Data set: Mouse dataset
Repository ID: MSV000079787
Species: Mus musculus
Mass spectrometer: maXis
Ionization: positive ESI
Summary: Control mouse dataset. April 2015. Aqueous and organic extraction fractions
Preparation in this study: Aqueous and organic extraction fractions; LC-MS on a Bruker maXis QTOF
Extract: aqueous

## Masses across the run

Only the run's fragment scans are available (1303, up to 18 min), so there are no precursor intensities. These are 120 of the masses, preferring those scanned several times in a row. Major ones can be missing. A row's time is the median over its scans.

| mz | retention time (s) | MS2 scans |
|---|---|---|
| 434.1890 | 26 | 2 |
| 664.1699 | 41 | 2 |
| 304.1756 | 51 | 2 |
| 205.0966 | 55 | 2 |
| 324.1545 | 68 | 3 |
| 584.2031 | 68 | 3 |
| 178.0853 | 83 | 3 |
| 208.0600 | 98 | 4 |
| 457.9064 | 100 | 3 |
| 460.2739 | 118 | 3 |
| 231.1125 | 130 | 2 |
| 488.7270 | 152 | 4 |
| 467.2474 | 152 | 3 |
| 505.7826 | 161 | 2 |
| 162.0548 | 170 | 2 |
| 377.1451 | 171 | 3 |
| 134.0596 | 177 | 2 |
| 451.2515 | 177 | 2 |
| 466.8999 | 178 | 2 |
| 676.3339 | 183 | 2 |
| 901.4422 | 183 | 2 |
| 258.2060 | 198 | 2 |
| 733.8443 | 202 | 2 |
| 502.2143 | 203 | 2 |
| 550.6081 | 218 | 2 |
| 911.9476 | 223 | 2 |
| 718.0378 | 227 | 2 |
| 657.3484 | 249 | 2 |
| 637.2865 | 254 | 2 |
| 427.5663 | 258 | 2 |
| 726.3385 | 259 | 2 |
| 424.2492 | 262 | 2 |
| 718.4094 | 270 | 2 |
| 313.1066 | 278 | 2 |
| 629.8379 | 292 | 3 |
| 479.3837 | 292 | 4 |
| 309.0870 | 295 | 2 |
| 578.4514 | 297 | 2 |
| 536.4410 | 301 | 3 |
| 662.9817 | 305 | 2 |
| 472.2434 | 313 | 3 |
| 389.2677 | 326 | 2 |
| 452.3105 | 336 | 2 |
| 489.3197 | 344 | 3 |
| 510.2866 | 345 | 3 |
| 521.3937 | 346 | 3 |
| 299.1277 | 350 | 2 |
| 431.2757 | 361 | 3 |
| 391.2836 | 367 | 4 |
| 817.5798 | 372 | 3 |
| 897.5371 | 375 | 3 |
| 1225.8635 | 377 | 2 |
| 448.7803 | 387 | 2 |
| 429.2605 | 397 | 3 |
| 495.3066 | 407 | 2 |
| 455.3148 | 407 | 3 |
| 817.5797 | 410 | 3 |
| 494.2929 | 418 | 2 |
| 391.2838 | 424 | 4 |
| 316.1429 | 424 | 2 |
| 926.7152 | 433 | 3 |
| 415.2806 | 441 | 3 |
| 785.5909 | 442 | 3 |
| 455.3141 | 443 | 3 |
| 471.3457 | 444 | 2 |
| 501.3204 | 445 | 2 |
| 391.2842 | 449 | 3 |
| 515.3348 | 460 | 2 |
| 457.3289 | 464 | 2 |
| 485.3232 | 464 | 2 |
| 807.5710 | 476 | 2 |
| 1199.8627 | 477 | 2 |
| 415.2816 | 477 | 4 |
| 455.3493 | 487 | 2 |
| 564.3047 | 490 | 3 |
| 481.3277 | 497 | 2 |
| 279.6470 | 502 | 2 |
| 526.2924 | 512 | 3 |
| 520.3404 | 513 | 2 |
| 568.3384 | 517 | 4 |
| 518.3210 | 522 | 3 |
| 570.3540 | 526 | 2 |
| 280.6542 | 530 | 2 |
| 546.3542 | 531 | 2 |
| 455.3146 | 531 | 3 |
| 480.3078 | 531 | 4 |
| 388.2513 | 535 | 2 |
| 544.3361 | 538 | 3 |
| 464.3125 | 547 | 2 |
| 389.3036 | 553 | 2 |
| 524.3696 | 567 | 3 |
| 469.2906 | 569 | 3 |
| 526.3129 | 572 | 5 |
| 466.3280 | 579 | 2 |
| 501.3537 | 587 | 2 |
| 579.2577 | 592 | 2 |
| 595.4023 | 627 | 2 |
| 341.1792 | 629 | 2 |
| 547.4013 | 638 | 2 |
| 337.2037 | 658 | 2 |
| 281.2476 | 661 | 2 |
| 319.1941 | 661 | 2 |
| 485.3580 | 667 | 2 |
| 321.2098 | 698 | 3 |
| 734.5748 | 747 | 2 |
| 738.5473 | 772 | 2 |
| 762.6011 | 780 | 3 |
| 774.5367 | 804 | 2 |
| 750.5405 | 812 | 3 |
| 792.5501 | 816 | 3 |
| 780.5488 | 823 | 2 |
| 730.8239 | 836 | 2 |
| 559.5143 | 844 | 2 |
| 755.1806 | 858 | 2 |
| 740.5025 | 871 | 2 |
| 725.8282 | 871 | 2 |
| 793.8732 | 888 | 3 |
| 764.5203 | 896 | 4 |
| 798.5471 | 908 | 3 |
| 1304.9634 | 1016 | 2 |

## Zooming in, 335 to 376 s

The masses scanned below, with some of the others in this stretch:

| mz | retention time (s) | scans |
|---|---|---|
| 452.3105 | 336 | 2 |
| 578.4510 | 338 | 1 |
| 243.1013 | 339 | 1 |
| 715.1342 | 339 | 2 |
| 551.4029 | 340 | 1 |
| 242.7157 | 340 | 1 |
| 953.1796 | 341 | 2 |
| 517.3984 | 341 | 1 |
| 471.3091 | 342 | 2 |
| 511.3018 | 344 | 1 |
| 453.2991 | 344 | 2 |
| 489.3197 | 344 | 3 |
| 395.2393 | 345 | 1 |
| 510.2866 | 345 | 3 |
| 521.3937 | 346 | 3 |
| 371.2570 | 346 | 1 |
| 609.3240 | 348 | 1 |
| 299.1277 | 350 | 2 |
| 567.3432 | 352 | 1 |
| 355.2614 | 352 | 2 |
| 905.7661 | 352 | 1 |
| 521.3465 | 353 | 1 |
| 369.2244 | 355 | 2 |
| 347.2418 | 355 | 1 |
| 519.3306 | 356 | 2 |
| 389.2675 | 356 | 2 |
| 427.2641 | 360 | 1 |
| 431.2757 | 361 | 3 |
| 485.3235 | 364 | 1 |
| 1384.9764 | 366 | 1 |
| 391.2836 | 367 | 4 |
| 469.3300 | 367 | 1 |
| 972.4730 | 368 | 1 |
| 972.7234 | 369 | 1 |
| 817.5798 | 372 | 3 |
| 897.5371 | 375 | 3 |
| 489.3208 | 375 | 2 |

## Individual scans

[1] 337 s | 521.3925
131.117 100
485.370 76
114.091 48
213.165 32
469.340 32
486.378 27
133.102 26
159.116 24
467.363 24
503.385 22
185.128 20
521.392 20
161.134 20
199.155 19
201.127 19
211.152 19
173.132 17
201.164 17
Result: Ion C30H53N2O5+, likely [M+H]+ of C30H52N2O5; structure open. Likely class: Steroids and steroid derivatives.
Chance of each structure for C30H52N2O5 [M+H]+: CC(=O)NCCCCNC(=O)CCC(C)C1CCC2C3C(O)C(O)C4CC(O)CCC4(C)C3CCC12C (in silico), p=0.14; not listed, p=0.86
Peak assignments: 521.392 = precursor; 503.385 = C30H51N2O4+ (H2O lost); 486.378 = C30H50N2O3+•; 485.370 = C30H49N2O3+ (2 H2O lost); 469.340 = C29H45N2O3+; 467.363 = C30H47N2O2+ (3 H2O lost); 201.127 = C14H17O+; 185.128 = C9H17N2O2+; 173.132 = C13H17+; 159.116 = C12H15+; 131.117 = C6H15N2O+; 114.091 = C6H12NO+

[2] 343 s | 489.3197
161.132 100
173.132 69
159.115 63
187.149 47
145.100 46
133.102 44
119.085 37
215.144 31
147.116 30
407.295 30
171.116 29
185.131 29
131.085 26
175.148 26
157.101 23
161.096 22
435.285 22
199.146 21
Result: Ion formula C29H45O6+; adduct and structure open.
Chance of each structure for C29H44O6 [M+H]+: CC1(C)CCC2(C(=O)O)CCC3=C(CCC4C3(C)CCC3C4(C)CC(O)C(O)C3(C)C(=O)O)C2C1, p=0.15; not listed, p=0.85
Peak assignments: 435.285 = C29H39O3+ (3 H2O lost); 407.295 = C28H39O2+; 199.146 = C15H19+; 187.149 = C14H19+; 185.131 = C14H17+; 175.148 = C13H19+; 173.132 = C13H17+; 171.116 = C13H15+; 161.132 = C12H17+; 161.096 = C11H13O+; 159.115 = C12H15+; 157.101 = C12H13+; 147.116 = C11H15+; 145.100 = C11H13+; 133.102 = C10H13+; 131.085 = C10H11+; 119.085 = C9H11+

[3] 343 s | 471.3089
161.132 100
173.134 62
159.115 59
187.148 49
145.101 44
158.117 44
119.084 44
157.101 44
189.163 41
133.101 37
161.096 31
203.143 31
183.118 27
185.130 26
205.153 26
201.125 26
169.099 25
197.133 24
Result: Ion C29H43O5+, likely [M+H]+ of C29H42O5; structure open.
Peak assignments: 203.143 = C14H19O+; 201.125 = C14H17O+; 197.133 = C15H17+; 189.163 = C14H21+; 187.148 = C14H19+; 169.099 = C13H13+; 161.132 = C12H17+; 161.096 = C11H13O+; 159.115 = C12H15+; 157.101 = C12H13+; 145.101 = C11H13+; 133.101 = C10H13+

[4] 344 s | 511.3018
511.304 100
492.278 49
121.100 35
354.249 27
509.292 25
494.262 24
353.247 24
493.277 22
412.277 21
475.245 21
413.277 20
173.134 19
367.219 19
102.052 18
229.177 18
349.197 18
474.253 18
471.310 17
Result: Ion formula C29H44NaO6+; adduct and structure open. This ion alone may not settle the call.

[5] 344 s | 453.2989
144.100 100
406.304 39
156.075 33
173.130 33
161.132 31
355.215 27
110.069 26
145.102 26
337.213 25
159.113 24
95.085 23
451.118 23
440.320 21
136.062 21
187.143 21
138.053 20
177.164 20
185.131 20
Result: Ion formula probably C29H41O4+. This ion alone may not settle the call. Some main peaks are unassigned, so the spectrum may be mixed.

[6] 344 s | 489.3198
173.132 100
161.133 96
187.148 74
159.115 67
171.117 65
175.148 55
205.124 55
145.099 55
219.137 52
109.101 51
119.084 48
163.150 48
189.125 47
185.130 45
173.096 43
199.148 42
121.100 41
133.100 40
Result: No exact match. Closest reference: Bridgesigenin A, CC1(CO)CC2C3=CCC4C5(C)CCC(O)C(C)(C)C5CCC4(C)C3(C)C3CC2(CC1O)C(=O)O3 ([M+H]+ 487.3418), shifted by +1.9793 (+O -CH2). So [M+H]+ of C29H44O6. The formula is firmer than the structure.
Peak assignments: 219.137 = C14H19O2+; 199.148 = C15H19+; 189.125 = C13H17O+; 187.148 = C14H19+; 185.130 = C14H17+; 175.148 = C13H19+; 173.132 = C13H17+; 173.096 = C12H13O+; 171.117 = C13H15+; 161.133 = C12H17+; 159.115 = C12H15+; 145.099 = C11H13+; 133.100 = C10H13+; 121.100 = C9H13+; 119.084 = C9H11+; 109.101 = C8H13+

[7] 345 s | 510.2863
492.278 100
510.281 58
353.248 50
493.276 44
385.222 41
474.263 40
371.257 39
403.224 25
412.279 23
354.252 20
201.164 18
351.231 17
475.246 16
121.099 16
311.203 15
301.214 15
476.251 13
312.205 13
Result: Precursor loses H2O + NH3 to 475.246, 2 H2O to 474.263. No formula scored well. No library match.

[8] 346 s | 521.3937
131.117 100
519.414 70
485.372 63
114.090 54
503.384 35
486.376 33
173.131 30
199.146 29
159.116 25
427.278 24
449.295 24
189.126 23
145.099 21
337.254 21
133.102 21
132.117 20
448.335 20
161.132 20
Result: Ion C30H53N2O5+, likely [M+H]+ of C30H52N2O5; structure open. Likely class: Steroids and steroid derivatives.
Chance of each structure for C30H52N2O5 [M+H]+: CC(=O)NCCCCNC(=O)CCC(C)C1CCC2C3C(O)C(O)C4CC(O)CCC4(C)C3CCC12C (in silico), p=0.14; CC(=O)NCCCCNC1CCC2(C)C(C1)CC(O)C1C2CC(O)C2(C)C(C(C)CCC(=O)O)CCC12, p=0.06; not listed, p=0.80
Peak assignments: 503.384 = C30H51N2O4+ (H2O lost); 486.376 = C30H50N2O3+•; 485.372 = C30H49N2O3+ (2 H2O lost); 449.295 = C25H41N2O5+ (C5H12 lost); 199.146 = C15H19+; 189.126 = C13H17O+; 173.131 = C13H17+; 161.132 = C12H17+; 159.116 = C12H15+; 131.117 = C6H15N2O+; 114.090 = C6H12NO+

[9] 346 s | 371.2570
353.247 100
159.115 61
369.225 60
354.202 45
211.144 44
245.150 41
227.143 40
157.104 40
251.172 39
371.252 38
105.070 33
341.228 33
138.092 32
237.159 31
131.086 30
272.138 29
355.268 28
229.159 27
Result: Ion formula C24H35O3+; adduct and structure open. Some main peaks are unassigned, so the spectrum may be mixed.

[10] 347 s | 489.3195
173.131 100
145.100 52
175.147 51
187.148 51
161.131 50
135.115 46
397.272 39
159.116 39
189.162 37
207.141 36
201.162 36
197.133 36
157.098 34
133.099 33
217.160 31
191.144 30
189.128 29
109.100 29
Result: Ion formula probably C29H45O6+.
Peak assignments: 397.272 = C26H37O3+ (C3H8O3 lost); 201.162 = C15H21+; 189.162 = C14H21+; 189.128 = C13H17O+; 187.148 = C14H19+; 175.147 = C13H19+; 173.131 = C13H17+; 161.131 = C12H17+; 159.116 = C12H15+; 145.100 = C11H13+; 109.100 = C8H13+

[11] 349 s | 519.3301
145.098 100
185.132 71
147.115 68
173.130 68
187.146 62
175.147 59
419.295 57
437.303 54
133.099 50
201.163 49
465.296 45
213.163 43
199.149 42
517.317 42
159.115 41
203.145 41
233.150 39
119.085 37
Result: Ion C30H47O7+, likely [M+H]+ of C30H46O7; structure open. Likely class: Prenol lipids.
Peak assignments: 465.296 = C30H41O4+ (3 H2O lost); 437.303 = C29H41O3+; 419.295 = C29H39O2+; 213.163 = C16H21+; 201.163 = C15H21+; 187.146 = C14H19+; 185.132 = C14H17+; 175.147 = C13H19+; 173.130 = C13H17+; 159.115 = C12H15+; 147.115 = C11H15+; 133.099 = C10H13+; 119.085 = C9H11+

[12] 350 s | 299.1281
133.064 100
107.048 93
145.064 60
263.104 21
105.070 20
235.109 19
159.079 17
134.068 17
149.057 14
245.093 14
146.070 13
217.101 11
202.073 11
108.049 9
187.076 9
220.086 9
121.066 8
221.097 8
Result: Level 3: C18H18O4 | [M+H]+ | Enterolactone or isomer | O=C1OCC(Cc2cccc(O)c2)C1Cc1cccc(O)c1. Belongs to Furanoid lignans.
Peak assignments: 263.104 = C18H15O2+ (2 H2O lost); 245.093 = C18H13O+ (3 H2O lost); 235.109 = C17H15O+ (CH2O2 + H2O lost); 217.101 = C17H13+; 159.079 = C11H11O+; 145.064 = C10H9O+; 133.064 = C9H9O+; 107.048 = C7H7O+; 105.070 = C8H9+

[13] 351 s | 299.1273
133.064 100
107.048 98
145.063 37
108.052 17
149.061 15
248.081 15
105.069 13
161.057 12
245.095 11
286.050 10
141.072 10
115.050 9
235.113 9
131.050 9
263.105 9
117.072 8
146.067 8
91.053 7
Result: Likely Enterolactone, O=C1OCC(Cc2cccc(O)c2)C1Cc1cccc(O)c1 (C18H18O4, [M+H]+). Likely class: Furanoid lignans.
Chance of each structure for C18H18O4 [M+H]+: Enterolactone, O=C1OCC(Cc2cccc(O)c2)C1Cc1cccc(O)c1, p=0.86; not listed, p=0.14
Peak assignments: 263.105 = C18H15O2+ (2 H2O lost); 248.081 = C17H12O2+•; 245.095 = C18H13O+ (3 H2O lost); 145.063 = C10H9O+; 133.064 = C9H9O+; 107.048 = C7H7O+ (*Cc1cccc(O)c1); 105.069 = C8H9+; 91.053 = C7H7+ benzyl/tropylium

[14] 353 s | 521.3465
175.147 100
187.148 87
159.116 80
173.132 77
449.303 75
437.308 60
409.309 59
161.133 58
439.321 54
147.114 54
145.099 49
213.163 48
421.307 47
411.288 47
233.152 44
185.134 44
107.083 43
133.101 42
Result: Ion C30H49O7+, likely [M+H]+ of C30H48O7; structure open.
Peak assignments: 449.303 = C30H41O3+; 439.321 = C29H43O3+; 421.307 = C29H41O2+; 411.288 = C27H39O3+; 409.309 = C28H41O2+; 233.152 = C15H21O2+; 213.163 = C16H21+; 187.148 = C14H19+; 175.147 = C13H19+; 173.132 = C13H17+; 159.116 = C12H15+; 145.099 = C11H13+; 133.101 = C10H13+

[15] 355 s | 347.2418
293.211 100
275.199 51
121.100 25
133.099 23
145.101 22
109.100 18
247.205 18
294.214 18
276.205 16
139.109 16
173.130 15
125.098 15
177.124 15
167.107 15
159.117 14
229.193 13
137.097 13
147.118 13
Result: Ion C18H35O6+, likely [M+H]+ of C18H34O6; structure open. Likely class: Fatty Acyls.
Peak assignments: 293.211 = C18H29O3+ (3 H2O lost); 275.199 = C18H27O2+; 247.205 = C17H27O+; 229.193 = C17H25+; 173.130 = C13H17+; 167.107 = C10H15O2+; 159.117 = C12H15+; 145.101 = C11H13+; 133.099 = C10H13+; 121.100 = C9H13+; 109.100 = C8H13+

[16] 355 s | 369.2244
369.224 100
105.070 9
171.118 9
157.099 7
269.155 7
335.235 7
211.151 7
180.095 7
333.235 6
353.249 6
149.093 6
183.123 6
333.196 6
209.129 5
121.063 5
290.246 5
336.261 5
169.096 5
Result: Elutes with scan 15, and together they fit one molecule, C18H34O6, as [M+H]+ there and [M+Na]+ here. So this ion is probably C18H34NaO6+.

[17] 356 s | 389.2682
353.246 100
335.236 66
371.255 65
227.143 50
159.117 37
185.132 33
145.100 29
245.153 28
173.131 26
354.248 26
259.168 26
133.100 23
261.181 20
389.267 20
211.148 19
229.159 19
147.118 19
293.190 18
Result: Ion formula C24H37O4+; adduct and structure open. Likely class: Steroids and steroid derivatives.
Peak assignments: 389.267 = precursor; 371.255 = C24H35O3+ (H2O lost); 353.246 = C24H33O2+ (2 H2O lost); 335.236 = C24H31O+ (3 H2O lost); 293.190 = C21H25O+; 259.168 = C17H23O2+; 245.153 = C16H21O2+; 229.159 = C16H21O+; 227.143 = C16H19O+; 211.148 = C16H19+; 185.132 = C14H17+; 173.131 = C13H17+; 159.117 = C12H15+; 145.100 = C11H13+; 133.100 = C10H13+

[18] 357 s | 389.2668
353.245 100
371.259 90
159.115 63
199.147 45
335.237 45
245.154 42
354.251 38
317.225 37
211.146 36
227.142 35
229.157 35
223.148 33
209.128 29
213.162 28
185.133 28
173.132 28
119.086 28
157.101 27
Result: Ion formula C24H37O4+; adduct and structure open. Likely class: Steroids and steroid derivatives.
Peak assignments: 371.259 = C24H35O3+ (H2O lost); 354.251 = C24H34O2+•; 353.245 = C24H33O2+ (2 H2O lost); 335.237 = C24H31O+ (3 H2O lost); 317.225 = C24H29+; 245.154 = C16H21O2+; 229.157 = C16H21O+; 227.142 = C16H19O+; 213.162 = C16H21+; 211.146 = C16H19+; 199.147 = C15H19+; 173.132 = C13H17+; 159.115 = C12H15+; 157.101 = C12H13+; 119.086 = C9H11+

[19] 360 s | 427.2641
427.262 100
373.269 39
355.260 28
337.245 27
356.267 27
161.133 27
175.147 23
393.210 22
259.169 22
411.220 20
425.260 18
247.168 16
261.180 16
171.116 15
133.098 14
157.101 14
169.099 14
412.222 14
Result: By mass alone: 171.116 C13H15+, 157.101 C12H13+. No formula scored well. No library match.

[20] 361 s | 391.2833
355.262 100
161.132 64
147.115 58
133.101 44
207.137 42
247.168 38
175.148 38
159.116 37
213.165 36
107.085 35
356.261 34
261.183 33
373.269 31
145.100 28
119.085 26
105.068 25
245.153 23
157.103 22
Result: Ion C24H39O4+, likely [M+H]+ of C24H38O4; structure open. Likely class: Steroids and steroid derivatives.
Chance of each structure: CC(CCC(=O)O)C1CCC2C3CC(=O)C4CC(O)CCC4(C)C3CCC12C as [M+H]+, p=0.16; 3beta,7beta-Dihydroxychol-5-en-24-oic Acid, CC(CCC(=O)O)C1CCC2C3C(O)C=C4CC(O)CCC4(C)C3CCC12C as [M+H]+, p=0.06; Muricholic acid, CC(CCC(=O)O)C1CCC2C3C(O)C(O)C4CC(O)CCC4(C)C3CCC12C as [M+H-H2O]+, p=0.04; 12alpha-hydroxy-3-oxo-5beta-cholan-24-oate, CC(CCC(=O)O)C1CCC2C3CCC4CC(=O)CCC4(C)C3CC(O)C12C as [M+H]+, p=0.04; not listed, p=0.70
Peak assignments: 355.262 = C24H35O2+ (2 H2O lost); 261.183 = C17H25O2+; 247.168 = C16H23O2+; 245.153 = C16H21O2+; 207.137 = C13H19O2+; 175.148 = C13H19+; 161.132 = C12H17+; 159.116 = C12H15+; 147.115 = C11H15+; 145.100 = C11H13+; 133.101 = C10H13+; 119.085 = C9H11+; 107.085 = C8H11+

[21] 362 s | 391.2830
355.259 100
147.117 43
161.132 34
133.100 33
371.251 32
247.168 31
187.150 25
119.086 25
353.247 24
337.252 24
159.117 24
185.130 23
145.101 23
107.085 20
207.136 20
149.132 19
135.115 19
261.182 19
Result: Ion formula C24H39O4+; adduct and structure open. Likely class: Steroids and steroid derivatives.
Peak assignments: 355.259 = C24H35O2+ (2 H2O lost); 337.252 = C24H33O+ (3 H2O lost); 261.182 = C17H25O2+; 247.168 = C16H23O2+; 207.136 = C13H19O2+; 161.132 = C12H17+; 159.117 = C12H15+; 149.132 = C11H17+; 147.117 = C11H15+; 145.101 = C11H13+; 135.115 = C10H15+; 133.100 = C10H13+; 107.085 = C8H11+

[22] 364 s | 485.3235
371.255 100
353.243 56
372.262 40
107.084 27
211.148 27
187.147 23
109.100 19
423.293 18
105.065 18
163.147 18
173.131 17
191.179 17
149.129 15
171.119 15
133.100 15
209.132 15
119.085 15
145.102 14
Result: Ion formula probably C30H45O5+. A better scan would help confirm this.
Peak assignments: 372.262 = C24H36O3+•; 371.255 = C24H35O3+; 211.148 = C16H19+; 209.132 = C16H17+; 191.179 = C14H23+; 187.147 = C14H19+; 173.131 = C13H17+; 163.147 = C12H19+; 133.100 = C10H13+; 119.085 = C9H11+; 109.100 = C8H13+; 107.084 = C8H11+

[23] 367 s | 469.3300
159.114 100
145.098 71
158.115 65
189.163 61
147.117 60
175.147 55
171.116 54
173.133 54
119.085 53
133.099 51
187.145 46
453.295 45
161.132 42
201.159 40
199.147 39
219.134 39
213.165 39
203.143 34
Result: Ion formula C30H45O4+; adduct and structure open.
Peak assignments: 453.295 = C29H41O4+ (CH4 lost); 203.143 = C14H19O+; 199.147 = C15H19+; 189.163 = C14H21+; 175.147 = C13H19+; 173.133 = C13H17+; 171.116 = C13H15+; 161.132 = C12H17+; 147.117 = C11H15+; 119.085 = C9H11+

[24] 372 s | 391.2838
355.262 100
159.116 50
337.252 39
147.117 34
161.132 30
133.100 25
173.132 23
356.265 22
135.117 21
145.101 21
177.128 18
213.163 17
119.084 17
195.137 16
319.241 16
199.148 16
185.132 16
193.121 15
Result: Ion formula C24H39O4+; adduct and structure open. Likely class: Steroids and steroid derivatives.
Peak assignments: 355.262 = C24H35O2+ (2 H2O lost); 337.252 = C24H33O+ (3 H2O lost); 319.241 = C24H31+; 213.163 = C16H21+; 199.148 = C15H19+; 195.137 = C12H19O2+; 193.121 = C12H17O2+; 185.132 = C14H17+; 177.128 = C12H17O+; 173.132 = C13H17+; 161.132 = C12H17+; 159.116 = C12H15+; 147.117 = C11H15+; 145.101 = C11H13+; 135.117 = C10H15+; 133.100 = C10H13+; 119.084 = C9H11+

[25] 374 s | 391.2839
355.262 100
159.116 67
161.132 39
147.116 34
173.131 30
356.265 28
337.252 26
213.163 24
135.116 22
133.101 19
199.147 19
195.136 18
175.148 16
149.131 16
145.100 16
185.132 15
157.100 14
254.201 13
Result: Ion formula C24H39O4+; adduct and structure open. Likely class: Steroids and steroid derivatives.
Peak assignments: 355.262 = C24H35O2+ (2 H2O lost); 337.252 = C24H33O+ (3 H2O lost); 254.201 = C19H26+•; 213.163 = C16H21+; 199.147 = C15H19+; 195.136 = C12H19O2+; 185.132 = C14H17+; 175.148 = C13H19+; 173.131 = C13H17+; 161.132 = C12H17+; 159.116 = C12H15+; 157.100 = C12H13+; 149.131 = C11H17+; 147.116 = C11H15+; 145.100 = C11H13+; 135.116 = C10H15+; 133.101 = C10H13+

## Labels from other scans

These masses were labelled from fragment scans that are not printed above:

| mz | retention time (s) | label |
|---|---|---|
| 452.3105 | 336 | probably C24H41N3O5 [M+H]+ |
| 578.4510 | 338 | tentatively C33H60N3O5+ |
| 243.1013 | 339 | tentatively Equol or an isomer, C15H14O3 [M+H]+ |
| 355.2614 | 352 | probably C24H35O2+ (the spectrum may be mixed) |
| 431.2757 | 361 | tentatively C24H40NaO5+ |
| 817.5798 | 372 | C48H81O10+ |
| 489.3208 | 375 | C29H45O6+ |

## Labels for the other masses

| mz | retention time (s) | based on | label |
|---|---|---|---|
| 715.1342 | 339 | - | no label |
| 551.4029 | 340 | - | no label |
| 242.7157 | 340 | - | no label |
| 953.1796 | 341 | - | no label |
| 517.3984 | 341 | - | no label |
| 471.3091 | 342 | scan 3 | probably C29H42O5 [M+H]+ |
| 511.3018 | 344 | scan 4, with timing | probably [M+Na]+ of the molecule that gives 489.3197 (C29H44O6) |
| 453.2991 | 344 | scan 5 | tentatively C29H41O4+ (the spectrum may be mixed) |
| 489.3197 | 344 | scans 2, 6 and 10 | probably C29H44O6 [M+H]+ |
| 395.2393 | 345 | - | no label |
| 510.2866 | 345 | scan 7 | no label |
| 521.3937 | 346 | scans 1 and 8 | probably C30H52N2O5 [M+H]+ |
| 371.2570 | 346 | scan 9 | probably C24H35O3+ (the spectrum may be mixed) |
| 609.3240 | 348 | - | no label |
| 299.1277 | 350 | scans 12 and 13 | likely Enterolactone, C18H18O4 [M+H]+ |
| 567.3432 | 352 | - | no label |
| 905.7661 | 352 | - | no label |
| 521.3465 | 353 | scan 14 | probably C30H48O7 [M+H]+ |
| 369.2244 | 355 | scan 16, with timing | probably [M+Na]+ of the molecule that gives 347.2418 (C18H34O6) |
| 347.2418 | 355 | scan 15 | probably C18H34O6 [M+H]+ |
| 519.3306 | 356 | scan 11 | probably C30H46O7 [M+H]+ |
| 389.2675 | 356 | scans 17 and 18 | C24H37O4+ |
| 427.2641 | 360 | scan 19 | no label |
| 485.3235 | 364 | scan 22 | tentatively C30H45O5+ |
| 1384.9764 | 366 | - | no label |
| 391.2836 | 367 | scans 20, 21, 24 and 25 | probably C24H38O4 [M+H]+ |
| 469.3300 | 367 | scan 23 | C30H45O4+ |
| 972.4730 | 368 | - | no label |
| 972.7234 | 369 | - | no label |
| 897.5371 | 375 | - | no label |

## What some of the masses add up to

- At 344 s, 2 masses probably come from one molecule, C29H44O6: 489.3197 [M+H]+ and 511.3018 [M+Na]+.
- At 355 s, 2 masses probably come from one molecule, C18H34O6: 347.2418 [M+H]+ and 369.2244 [M+Na]+.